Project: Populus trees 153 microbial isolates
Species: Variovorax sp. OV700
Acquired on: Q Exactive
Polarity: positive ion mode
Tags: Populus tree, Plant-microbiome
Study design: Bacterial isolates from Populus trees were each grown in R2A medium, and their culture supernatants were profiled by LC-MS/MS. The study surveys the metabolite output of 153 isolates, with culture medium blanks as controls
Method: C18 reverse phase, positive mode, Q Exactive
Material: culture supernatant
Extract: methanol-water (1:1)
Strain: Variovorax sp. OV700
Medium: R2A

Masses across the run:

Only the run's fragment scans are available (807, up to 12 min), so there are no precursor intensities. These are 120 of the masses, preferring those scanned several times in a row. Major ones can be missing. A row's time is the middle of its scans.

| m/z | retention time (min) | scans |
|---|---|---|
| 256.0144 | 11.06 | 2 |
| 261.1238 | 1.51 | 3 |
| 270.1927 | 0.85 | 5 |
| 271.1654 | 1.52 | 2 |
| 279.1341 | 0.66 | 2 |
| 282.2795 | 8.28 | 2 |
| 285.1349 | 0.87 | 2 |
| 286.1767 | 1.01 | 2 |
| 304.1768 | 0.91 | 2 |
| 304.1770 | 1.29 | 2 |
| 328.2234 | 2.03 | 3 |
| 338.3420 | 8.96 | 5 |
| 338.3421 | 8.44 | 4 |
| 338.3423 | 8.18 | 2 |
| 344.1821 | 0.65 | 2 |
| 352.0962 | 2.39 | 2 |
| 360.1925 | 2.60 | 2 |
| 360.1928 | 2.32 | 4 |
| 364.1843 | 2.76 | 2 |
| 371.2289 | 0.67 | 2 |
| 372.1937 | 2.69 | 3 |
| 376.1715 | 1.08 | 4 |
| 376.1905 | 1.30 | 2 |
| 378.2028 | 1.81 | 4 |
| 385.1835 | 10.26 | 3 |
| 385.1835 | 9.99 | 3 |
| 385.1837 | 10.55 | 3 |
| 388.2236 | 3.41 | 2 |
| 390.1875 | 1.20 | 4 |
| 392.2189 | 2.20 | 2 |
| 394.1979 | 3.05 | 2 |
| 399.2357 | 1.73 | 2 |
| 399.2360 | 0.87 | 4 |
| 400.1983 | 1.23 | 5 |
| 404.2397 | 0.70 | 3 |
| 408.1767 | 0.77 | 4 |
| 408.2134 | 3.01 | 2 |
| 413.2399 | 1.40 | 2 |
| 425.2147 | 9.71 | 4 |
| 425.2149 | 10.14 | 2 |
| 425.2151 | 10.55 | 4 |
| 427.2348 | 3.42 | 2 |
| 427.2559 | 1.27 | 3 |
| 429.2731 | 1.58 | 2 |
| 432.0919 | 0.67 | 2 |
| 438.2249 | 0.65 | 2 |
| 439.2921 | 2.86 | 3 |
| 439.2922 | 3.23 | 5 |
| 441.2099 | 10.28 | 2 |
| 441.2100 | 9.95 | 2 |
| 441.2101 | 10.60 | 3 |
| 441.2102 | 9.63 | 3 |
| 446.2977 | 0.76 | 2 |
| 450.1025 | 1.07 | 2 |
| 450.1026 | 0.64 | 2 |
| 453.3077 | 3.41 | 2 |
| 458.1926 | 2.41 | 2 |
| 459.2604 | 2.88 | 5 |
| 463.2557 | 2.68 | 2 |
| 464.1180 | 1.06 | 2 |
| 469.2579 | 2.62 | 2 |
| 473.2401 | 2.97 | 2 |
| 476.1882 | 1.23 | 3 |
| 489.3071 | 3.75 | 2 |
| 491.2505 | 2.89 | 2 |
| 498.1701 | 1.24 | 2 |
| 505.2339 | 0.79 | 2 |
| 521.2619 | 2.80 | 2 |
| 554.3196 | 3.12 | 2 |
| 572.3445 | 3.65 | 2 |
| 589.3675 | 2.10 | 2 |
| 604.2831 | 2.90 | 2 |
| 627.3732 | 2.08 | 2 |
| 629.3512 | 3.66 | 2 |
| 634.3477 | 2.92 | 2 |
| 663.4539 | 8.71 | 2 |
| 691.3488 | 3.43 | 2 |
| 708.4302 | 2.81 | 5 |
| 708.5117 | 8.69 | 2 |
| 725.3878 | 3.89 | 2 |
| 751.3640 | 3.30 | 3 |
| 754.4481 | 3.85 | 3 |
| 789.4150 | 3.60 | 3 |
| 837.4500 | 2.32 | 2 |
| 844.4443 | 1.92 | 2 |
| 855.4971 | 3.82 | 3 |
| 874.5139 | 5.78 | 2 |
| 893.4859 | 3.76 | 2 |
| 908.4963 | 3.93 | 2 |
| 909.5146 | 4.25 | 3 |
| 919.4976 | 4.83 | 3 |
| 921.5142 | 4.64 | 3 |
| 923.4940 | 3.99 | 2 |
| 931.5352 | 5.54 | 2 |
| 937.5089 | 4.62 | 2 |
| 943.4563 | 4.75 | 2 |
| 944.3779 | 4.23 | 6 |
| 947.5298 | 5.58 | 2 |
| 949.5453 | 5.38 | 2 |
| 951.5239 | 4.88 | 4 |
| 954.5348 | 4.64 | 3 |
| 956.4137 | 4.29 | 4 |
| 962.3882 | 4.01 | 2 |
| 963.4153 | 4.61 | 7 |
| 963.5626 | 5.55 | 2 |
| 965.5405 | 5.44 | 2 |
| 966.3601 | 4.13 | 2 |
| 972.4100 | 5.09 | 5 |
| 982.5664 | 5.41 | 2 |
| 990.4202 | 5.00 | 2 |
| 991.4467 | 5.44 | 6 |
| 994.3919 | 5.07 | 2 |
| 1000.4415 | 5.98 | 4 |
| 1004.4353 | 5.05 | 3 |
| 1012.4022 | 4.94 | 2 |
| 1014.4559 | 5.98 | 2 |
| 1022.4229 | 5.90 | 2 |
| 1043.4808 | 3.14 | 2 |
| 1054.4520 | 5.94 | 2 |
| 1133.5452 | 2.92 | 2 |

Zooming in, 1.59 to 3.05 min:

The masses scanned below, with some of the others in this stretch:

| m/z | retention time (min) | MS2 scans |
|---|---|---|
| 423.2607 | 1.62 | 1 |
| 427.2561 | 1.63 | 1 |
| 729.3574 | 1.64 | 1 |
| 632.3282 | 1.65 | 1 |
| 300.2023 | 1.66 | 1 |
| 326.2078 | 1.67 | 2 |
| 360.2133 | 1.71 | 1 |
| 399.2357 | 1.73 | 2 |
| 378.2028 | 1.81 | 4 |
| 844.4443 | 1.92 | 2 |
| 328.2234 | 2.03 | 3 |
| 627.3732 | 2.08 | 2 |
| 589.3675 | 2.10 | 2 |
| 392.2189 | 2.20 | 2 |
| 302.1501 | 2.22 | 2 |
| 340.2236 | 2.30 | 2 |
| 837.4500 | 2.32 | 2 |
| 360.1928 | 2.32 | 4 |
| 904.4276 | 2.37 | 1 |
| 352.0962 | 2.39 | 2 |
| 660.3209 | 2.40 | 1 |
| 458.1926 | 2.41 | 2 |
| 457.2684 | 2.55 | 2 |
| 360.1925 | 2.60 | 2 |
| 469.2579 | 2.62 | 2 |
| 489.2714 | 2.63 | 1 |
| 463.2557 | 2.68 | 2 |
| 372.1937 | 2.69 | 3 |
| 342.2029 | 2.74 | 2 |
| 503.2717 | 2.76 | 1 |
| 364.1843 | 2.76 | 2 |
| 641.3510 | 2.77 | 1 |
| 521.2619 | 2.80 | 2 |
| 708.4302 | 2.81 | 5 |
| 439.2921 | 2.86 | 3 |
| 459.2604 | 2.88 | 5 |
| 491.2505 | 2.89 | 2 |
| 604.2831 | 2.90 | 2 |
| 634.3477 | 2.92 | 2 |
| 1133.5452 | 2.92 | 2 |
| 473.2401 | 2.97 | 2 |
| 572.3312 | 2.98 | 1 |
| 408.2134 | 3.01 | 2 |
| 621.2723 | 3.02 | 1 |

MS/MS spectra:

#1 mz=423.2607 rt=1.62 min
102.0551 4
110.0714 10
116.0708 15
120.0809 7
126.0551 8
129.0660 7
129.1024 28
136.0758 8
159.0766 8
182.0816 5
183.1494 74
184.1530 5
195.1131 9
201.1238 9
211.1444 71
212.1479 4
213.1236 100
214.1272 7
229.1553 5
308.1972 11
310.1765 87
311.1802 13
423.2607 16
C21H35N4O5+; most likely C21H34N4O5 as [M+H]+. No structure assigned. Confidence 0.94.
Structure candidates for C21H34N4O5 [M+H]+, most likely first:
  CC(C)CC(N)C(=O)N1CCCC1C(=O)N1CCCC1C(=O)N1CCCC1C(=O)O (in silico), p=12%
  CCC(C)C(N)C(=O)N1CCCC1C(=O)N1CCCC1C(=O)N1CCCC1C(=O)O (in silico), p=9%
  none of these, p=79%
Assigned peaks:
  102.0551 C4H8NO2+
  110.0714 C5H8N3+
  116.0708 C5H10NO2+
  126.0551 C6H8NO2+
  129.0660 C5H9N2O2+
  136.0758 C8H10NO+
  159.0766 C6H11N2O3+
  182.0816 C9H12NO3+
  183.1494 C10H19N2O+
  195.1131 C10H15N2O2+
  201.1238 C9H17N2O3+
  211.1444 C11H19N2O2+
  213.1236 C10H17N2O3+
  229.1553 C11H21N2O3+
  308.1972 C16H26N3O3+
  310.1765 C15H24N3O4+
  423.2607 precursor

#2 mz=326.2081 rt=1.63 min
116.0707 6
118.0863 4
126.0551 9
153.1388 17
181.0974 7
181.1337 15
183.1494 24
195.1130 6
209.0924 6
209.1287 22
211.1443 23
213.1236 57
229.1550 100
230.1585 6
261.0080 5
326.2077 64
C16H28N3O4+; most likely C16H27N3O4 as [M+H]+. No structure assigned. Confidence 0.95. Likely class: Polypeptides.
Structure candidates for C16H27N3O4 [M+H]+, most likely first:
  Pro-Ile-Pro, CCC(C)C(NC(=O)C1CCCN1)C(=O)N1CCCC1C(=O)O, p=20%
  Pro-Pro-Ile, CCC(C)C(NC(=O)C1CCCN1C(=O)C1CCCN1)C(=O)O, p=11%
  Pro-Leu-Pro, CC(C)CC(NC(=O)C1CCCN1)C(=O)N1CCCC1C(=O)O, p=8%
  Pro-Pro-Leu, CC(C)CC(NC(=O)C1CCCN1C(=O)C1CCCN1)C(=O)O, p=5%
  none of these, p=56%
Assigned peaks:
  116.0707 C5H10NO2+
  118.0863 C5H12NO2+
  126.0551 C6H8NO2+
  153.1388 C9H17N2+
  181.0974 C9H13N2O2+
  181.1337 C10H17N2O+
  183.1494 C10H19N2O+
  195.1130 C10H15N2O2+
  209.0924 C10H13N2O3+
  209.1287 C11H17N2O2+
  211.1443 C11H19N2O2+
  213.1236 C10H17N2O3+
  229.1550 C11H21N2O3+ (C5H7NO lost)
  326.2077 precursor

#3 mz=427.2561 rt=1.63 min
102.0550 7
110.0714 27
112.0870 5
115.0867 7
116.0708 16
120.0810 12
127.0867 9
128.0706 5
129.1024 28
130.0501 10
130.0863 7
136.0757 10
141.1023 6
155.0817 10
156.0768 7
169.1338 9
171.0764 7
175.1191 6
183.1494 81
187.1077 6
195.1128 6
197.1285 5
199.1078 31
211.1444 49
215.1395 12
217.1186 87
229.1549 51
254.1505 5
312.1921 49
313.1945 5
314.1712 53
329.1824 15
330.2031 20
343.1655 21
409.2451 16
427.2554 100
Tentative composition C20H35N4O6+. Confidence 0.68.
Structure candidates for C20H34N4O6 [M+H]+, most likely first:
  CC(C)CC(NC(=O)C(NC(=O)C1CCCN1)C(C)O)C(=O)N1CCCC1C(=O)O, p=7%
  CCC(C)C(NC(=O)C1CCCN1)C(=O)NC(C(=O)N1CCCC1C(=O)O)C(C)O (in silico), p=3%
  none of these, p=90%
Assigned peaks:
  102.0550 C4H8NO2+
  110.0714 C5H8N3+
  112.0870 C5H10N3+
  115.0867 C5H11N2O+
  116.0708 C5H10NO2+
  127.0867 C6H11N2O+
  128.0706 C6H10NO2+
  130.0501 C5H8NO3+
  130.0863 C6H12NO2+
  136.0757 C8H10NO+
  141.1023 C7H13N2O+
  155.0817 C7H11N2O2+
  156.0768 C6H10N3O2+
  169.1338 C9H17N2O+
  171.0764 C7H11N2O3+
  175.1191 C6H15N4O2+
  183.1494 C10H19N2O+
  187.1077 C8H15N2O3+
  195.1128 C10H15N2O2+
  197.1285 C10H17N2O2+
  199.1078 C9H15N2O3+
  211.1444 C11H19N2O2+
  215.1395 C10H19N2O3+
  217.1186 C9H17N2O4+
  229.1549 C11H21N2O3+
  254.1505 C12H20N3O3+
  312.1921 C15H26N3O4+
  314.1712 C14H24N3O5+
  329.1824 C14H25N4O5+ (C6H10O lost)
  330.2031 C15H28N3O5+ (C5H7NO lost)
  409.2451 C20H33N4O5+ (H2O lost)
  427.2554 precursor

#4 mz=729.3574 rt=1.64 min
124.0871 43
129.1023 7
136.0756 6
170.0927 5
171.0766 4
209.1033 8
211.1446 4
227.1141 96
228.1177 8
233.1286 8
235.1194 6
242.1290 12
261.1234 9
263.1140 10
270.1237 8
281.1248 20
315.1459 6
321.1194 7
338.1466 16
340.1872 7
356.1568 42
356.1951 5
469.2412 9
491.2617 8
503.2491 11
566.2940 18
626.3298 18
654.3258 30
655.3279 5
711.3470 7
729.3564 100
C34H49N8O10+; most likely C34H48N8O10 as [M+H]+. No structure assigned. Confidence 0.98. Likely class: Polypeptides.
Assigned peaks:
  124.0871 C6H10N3+
  136.0756 C8H10NO+
  170.0927 C7H12N3O2+
  171.0766 C7H11N2O3+
  209.1033 C9H13N4O2+
  211.1446 C11H19N2O2+
  227.1141 C9H15N4O3+
  233.1286 C13H17N2O2+
  235.1194 C11H15N4O2+
  242.1290 C14H16N3O+
  261.1234 C14H17N2O3+
  263.1140 C12H15N4O3+
  270.1237 C15H16N3O2+
  281.1248 C12H17N4O4+
  315.1459 C16H19N4O3+
  338.1466 C14H20N5O5+
  469.2412 C20H33N6O7+
  566.2940 C25H40N7O8+
  626.3298 C31H44N7O7+
  654.3258 C32H44N7O8+ (C2H5NO2 lost)
  711.3470 C34H47N8O9+ (H2O lost)
  729.3564 precursor

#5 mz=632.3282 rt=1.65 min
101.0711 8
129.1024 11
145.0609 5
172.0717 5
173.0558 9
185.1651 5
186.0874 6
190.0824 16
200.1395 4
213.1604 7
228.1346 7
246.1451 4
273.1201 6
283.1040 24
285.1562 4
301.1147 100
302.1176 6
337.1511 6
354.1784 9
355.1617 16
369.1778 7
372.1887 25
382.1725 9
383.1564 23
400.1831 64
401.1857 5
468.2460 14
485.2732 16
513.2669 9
C26H46N7O11+; most likely C26H45N7O11 as [M+H]+. No structure assigned. Confidence 0.91.
Assigned peaks:
  101.0711 C4H9N2O+
  145.0609 C5H9N2O3+
  172.0717 C6H10N3O3+
  173.0558 C6H9N2O4+
  185.1651 C10H21N2O+
  186.0874 C7H12N3O3+
  190.0824 C6H12N3O4+
  200.1395 C9H18N3O2+
  213.1604 C11H21N2O2+
  228.1346 C10H18N3O3+
  246.1451 C10H20N3O4+
  273.1201 C10H17N4O5+
  283.1040 C11H15N4O5+
  285.1562 C12H21N4O4+
  301.1147 C11H17N4O6+
  337.1511 C15H21N4O5+
  354.1784 C15H24N5O5+
  355.1617 C15H23N4O6+
  369.1778 C16H25N4O6+
  372.1887 C15H26N5O6+
  513.2669 C22H37N6O8+

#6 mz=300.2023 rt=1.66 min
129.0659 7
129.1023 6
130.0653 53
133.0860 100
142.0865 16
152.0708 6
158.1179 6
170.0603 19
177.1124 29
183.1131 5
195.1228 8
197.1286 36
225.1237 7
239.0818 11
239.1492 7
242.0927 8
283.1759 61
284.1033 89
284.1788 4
Ion formula C12H30NO7+; adduct and structure open. Confidence 0.97.
Assigned peaks:
  133.0860 C6H13O3+
  152.0708 C8H10NO2+
  158.1179 C8H16NO2+
  195.1228 C8H19O5+
  239.1492 C10H23O6+ (C2H7NO lost)
  283.1759 C12H27O7+ (NH3 lost)

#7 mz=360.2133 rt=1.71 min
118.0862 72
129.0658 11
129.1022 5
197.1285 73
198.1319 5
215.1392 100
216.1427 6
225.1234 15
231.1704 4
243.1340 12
C16H30N3O6+; most likely C16H29N3O6 as [M+H]+. No structure assigned. Confidence 1.00.
Structure candidates for C16H29N3O6 [M+H]+, most likely first:
  Glu-Leu-Val, CC(C)CC(NC(=O)C(N)CCC(=O)O)C(=O)NC(C(=O)O)C(C)C, p=20%
  Glu-Ile-Val, CCC(C)C(NC(=O)C(N)CCC(=O)O)C(=O)NC(C(=O)O)C(C)C, p=7%
  none of these, p=73%
Assigned peaks:
  118.0862 C5H12NO2+
  129.0658 C5H9N2O2+
  197.1285 C10H17N2O2+
  215.1392 C10H19N2O3+
  225.1234 C11H17N2O3+
  231.1704 C11H23N2O3+
  243.1340 C11H19N2O4+

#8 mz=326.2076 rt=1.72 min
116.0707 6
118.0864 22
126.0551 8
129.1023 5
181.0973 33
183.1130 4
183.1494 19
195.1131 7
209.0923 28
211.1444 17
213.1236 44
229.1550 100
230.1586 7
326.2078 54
C16H28N3O4+; most likely C16H27N3O4 as [M+H]+. No structure assigned. Confidence 0.98.
Structure candidates for C16H27N3O4 [M+H]+, most likely first:
  Pro-Pro-Ile, CCC(C)C(NC(=O)C1CCCN1C(=O)C1CCCN1)C(=O)O, p=20%
  Pro-Pro-Leu, CC(C)CC(NC(=O)C1CCCN1C(=O)C1CCCN1)C(=O)O, p=8%
  none of these, p=72%
Assigned peaks:
  116.0707 C5H10NO2+
  118.0864 C5H12NO2+
  126.0551 C6H8NO2+
  181.0973 C9H13N2O2+
  183.1130 C9H15N2O2+
  183.1494 C10H19N2O+
  195.1131 C10H15N2O2+
  209.0923 C10H13N2O3+
  211.1444 C11H19N2O2+
  213.1236 C10H17N2O3+
  229.1550 C11H21N2O3+ (C5H7NO lost)
  326.2078 precursor

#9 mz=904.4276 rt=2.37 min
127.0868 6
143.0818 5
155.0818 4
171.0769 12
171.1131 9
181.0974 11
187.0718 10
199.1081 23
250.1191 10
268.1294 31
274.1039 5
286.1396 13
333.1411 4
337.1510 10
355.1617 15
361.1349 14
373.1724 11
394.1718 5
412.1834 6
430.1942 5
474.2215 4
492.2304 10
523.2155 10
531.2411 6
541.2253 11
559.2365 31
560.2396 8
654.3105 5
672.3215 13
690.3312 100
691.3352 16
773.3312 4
Low-mass fragments fit 171.1131 C8H15N2O2+, 171.0769 C7H11N2O3+, 143.0818 C6H11N2O2+, 127.0868 C6H11N2O+. No confident formula. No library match.

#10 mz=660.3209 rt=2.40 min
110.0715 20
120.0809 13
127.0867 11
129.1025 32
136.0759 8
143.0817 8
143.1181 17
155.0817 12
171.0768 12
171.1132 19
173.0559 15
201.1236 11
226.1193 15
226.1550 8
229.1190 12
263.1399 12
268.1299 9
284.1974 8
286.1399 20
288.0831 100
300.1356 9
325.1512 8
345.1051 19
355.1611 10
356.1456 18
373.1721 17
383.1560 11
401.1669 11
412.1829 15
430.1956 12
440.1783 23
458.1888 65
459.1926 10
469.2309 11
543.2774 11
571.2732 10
Low-mass fragments fit 173.0559 C6H9N2O4+, 171.1132 C8H15N2O2+, 171.0768 C7H11N2O3+, 155.0817 C7H11N2O2+, 143.1181 C7H15N2O+, 143.0817 C6H11N2O2+, 136.0759 C8H10NO+, 127.0867 C6H11N2O+, 110.0715 C5H8N3+. No confident formula. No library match.

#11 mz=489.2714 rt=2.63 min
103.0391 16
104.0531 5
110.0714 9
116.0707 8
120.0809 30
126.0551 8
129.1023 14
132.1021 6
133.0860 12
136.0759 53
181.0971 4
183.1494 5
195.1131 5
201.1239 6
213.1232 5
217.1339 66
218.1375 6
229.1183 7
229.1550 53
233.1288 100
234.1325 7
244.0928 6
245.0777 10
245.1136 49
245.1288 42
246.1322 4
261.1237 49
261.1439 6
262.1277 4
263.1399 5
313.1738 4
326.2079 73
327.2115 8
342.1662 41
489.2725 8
C25H37N4O6+; most likely C25H36N4O6 as [M+H]+. No structure assigned. Confidence 0.93. Likely class: Polypeptides.
Structure candidates for C25H36N4O6 [M+H]+, most likely first:
  CCC(C)C(NC(=O)C1CCCN1C(=O)C1CCCN1C(=O)C(N)Cc1ccc(O)cc1)C(=O)O (in silico), p=6%
  CC(C)CC(NC(=O)C1CCCN1C(=O)C1CCCN1C(=O)C(N)Cc1ccc(O)cc1)C(=O)O (in silico), p=4%
  none of these, p=90%
Assigned peaks:
  103.0391 C4H7O3+
  110.0714 C5H8N3+
  116.0707 C5H10NO2+
  126.0551 C6H8NO2+
  132.1021 C6H14NO2+
  136.0759 C8H10NO+
  181.0971 C9H13N2O2+
  183.1494 C10H19N2O+
  195.1131 C10H15N2O2+
  201.1239 C9H17N2O3+
  213.1232 C10H17N2O3+
  217.1339 C13H17N2O+
  229.1183 C10H17N2O4+
  229.1550 C11H21N2O3+
  233.1288 C13H17N2O2+
  244.0928 C9H14N3O5+
  245.0777 C9H13N2O6+
  245.1136 C10H17N2O5+
  245.1288 C14H17N2O2+
  261.1237 C14H17N2O3+
  261.1439 C11H21N2O5+
  263.1399 C14H19N2O3+
  326.2079 C16H28N3O4+
  342.1662 C15H24N3O6+
  489.2725 precursor

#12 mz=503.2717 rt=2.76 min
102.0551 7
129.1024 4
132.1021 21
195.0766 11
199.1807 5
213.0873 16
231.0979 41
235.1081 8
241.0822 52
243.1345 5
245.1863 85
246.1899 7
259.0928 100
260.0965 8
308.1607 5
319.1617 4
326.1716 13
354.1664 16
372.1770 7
C22H39N4O9+; most likely C22H38N4O9 as [M+H]+. No structure assigned. Confidence 0.99.
Assigned peaks:
  102.0551 C4H8NO2+
  132.1021 C6H14NO2+
  195.0766 C9H11N2O3+
  199.1807 C11H23N2O+
  213.0873 C9H13N2O4+
  231.0979 C9H15N2O5+
  235.1081 C12H15N2O3+
  241.0822 C10H13N2O5+
  243.1345 C11H19N2O4+
  245.1863 C12H25N2O3+
  259.0928 C10H15N2O6+
  308.1607 C15H22N3O4+
  319.1617 C12H23N4O6+
  326.1716 C15H24N3O5+
  354.1664 C16H24N3O6+
  372.1770 C16H26N3O7+

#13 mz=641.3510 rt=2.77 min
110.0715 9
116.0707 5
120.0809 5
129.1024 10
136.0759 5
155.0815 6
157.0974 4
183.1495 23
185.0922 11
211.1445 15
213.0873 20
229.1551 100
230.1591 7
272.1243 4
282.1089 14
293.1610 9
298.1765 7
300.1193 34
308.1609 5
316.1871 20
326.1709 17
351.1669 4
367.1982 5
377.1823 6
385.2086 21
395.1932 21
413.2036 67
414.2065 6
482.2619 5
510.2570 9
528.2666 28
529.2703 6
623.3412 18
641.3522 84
C29H49N6O10+; most likely C29H48N6O10 as [M+H]+. No structure assigned. Confidence 0.94.
Assigned peaks:
  110.0715 C5H8N3+
  116.0707 C5H10NO2+
  136.0759 C8H10NO+
  155.0815 C7H11N2O2+
  157.0974 C7H13N2O2+
  183.1495 C10H19N2O+
  185.0922 C8H13N2O3+
  211.1445 C11H19N2O2+
  213.0873 C9H13N2O4+
  229.1551 C11H21N2O3+
  272.1243 C11H18N3O5+
  282.1089 C12H16N3O5+
  293.1610 C14H21N4O3+
  298.1765 C14H24N3O4+
  300.1193 C12H18N3O6+
  308.1609 C15H22N3O4+
  316.1871 C14H26N3O5+
  326.1709 C15H24N3O5+
  351.1669 C16H23N4O5+
  367.1982 C17H27N4O5+
  395.1932 C18H27N4O6+
  413.2036 C18H29N4O7+
  482.2619 C22H36N5O7+
  510.2570 C23H36N5O8+
  528.2666 C23H38N5O9+
  623.3412 C29H47N6O9+ (H2O lost)
  641.3522 precursor

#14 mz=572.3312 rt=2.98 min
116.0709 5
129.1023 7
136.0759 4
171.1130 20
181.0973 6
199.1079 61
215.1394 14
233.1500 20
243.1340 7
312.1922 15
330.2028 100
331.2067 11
C26H46N5O9+; most likely C26H45N5O9 as [M+H]+. No structure assigned. Confidence 0.96.
Assigned peaks:
  116.0709 C5H10NO2+
  136.0759 C8H10NO+
  171.1130 C8H15N2O2+
  181.0973 C9H13N2O2+
  199.1079 C9H15N2O3+
  215.1394 C10H19N2O3+
  233.1500 C10H21N2O4+
  243.1340 C11H19N2O4+
  312.1922 C15H26N3O4+
  330.2028 C15H28N3O5+

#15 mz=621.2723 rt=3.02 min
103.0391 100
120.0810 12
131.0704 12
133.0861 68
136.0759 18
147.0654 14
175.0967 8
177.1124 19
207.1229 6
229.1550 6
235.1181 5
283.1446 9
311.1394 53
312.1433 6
Tentative composition C36H37N4O6+. A better scan would help confirm this. Confidence 0.85.
Assigned peaks:
  103.0391 C4H7O3+
  131.0704 C6H11O3+
  136.0759 C8H10NO+
  147.0654 C6H11O4+
  175.0967 C8H15O4+
  207.1229 C9H19O5+
  229.1550 C11H21N2O3+
  235.1181 C10H19O6+
  283.1446 C17H19N2O2+
  311.1394 C18H19N2O3+

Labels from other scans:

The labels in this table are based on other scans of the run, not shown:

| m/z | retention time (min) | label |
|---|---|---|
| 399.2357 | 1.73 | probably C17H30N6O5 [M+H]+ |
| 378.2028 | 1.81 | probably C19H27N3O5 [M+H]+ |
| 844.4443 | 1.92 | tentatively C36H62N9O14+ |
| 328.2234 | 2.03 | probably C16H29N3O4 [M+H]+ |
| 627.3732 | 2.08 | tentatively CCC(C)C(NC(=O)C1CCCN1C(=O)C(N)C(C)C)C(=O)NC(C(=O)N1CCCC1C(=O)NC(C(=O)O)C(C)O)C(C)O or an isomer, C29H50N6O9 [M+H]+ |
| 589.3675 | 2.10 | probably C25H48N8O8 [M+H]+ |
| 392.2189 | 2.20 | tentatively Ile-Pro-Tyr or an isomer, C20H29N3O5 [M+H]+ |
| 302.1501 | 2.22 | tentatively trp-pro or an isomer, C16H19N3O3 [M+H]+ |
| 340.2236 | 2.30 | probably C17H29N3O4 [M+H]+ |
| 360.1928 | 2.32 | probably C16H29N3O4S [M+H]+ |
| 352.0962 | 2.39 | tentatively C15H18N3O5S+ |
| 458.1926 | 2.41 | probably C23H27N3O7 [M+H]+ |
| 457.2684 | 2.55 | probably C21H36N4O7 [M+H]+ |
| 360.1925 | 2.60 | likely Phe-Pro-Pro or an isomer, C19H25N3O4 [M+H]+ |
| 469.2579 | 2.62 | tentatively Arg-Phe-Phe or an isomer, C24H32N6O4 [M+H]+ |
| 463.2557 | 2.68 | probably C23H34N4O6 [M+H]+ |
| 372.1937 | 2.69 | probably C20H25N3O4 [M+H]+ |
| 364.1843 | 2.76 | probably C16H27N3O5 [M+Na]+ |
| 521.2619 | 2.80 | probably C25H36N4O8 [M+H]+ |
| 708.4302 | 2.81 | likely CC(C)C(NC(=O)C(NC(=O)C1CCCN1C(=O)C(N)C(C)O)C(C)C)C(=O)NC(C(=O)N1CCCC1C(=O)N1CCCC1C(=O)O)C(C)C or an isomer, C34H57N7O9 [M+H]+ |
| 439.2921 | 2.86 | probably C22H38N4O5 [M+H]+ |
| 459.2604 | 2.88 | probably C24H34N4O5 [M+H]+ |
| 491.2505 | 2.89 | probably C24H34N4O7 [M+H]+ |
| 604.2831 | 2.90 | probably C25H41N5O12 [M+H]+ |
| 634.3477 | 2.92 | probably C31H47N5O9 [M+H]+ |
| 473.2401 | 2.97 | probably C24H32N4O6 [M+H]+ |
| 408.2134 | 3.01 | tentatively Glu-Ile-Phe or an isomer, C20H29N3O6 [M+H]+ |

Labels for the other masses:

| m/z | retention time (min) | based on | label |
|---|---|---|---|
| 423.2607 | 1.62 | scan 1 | probably C21H34N4O5 [M+H]+ |
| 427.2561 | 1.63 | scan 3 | tentatively C20H35N4O6+ |
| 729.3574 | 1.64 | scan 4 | probably C34H48N8O10 [M+H]+ |
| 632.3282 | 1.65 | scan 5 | probably C26H45N7O11 [M+H]+ |
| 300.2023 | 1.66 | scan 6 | C12H30NO7+ |
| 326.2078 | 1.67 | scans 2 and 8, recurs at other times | probably C16H27N3O4 [M+H]+ (perhaps background, or a peak's tail) |
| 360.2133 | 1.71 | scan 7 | probably C16H29N3O6 [M+H]+ |
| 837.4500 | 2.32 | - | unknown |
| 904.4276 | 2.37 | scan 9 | unknown |
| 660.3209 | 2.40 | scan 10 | unknown |
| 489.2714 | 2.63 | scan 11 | probably C25H36N4O6 [M+H]+ |
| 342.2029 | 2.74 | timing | probably [M+H]+ of the molecule that gives 364.1843 (C16H27N3O5) |
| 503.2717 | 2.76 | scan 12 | probably C22H38N4O9 [M+H]+ |
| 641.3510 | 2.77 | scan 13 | probably C29H48N6O10 [M+H]+ |
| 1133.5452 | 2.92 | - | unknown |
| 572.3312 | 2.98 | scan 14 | probably C26H45N5O9 [M+H]+ |
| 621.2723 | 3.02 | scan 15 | tentatively C36H37N4O6+ |

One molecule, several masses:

- At 2.76 min, 2 masses probably come from one molecule, C16H27N3O5: 364.1843 [M+Na]+ and 342.2029 [M+H]+.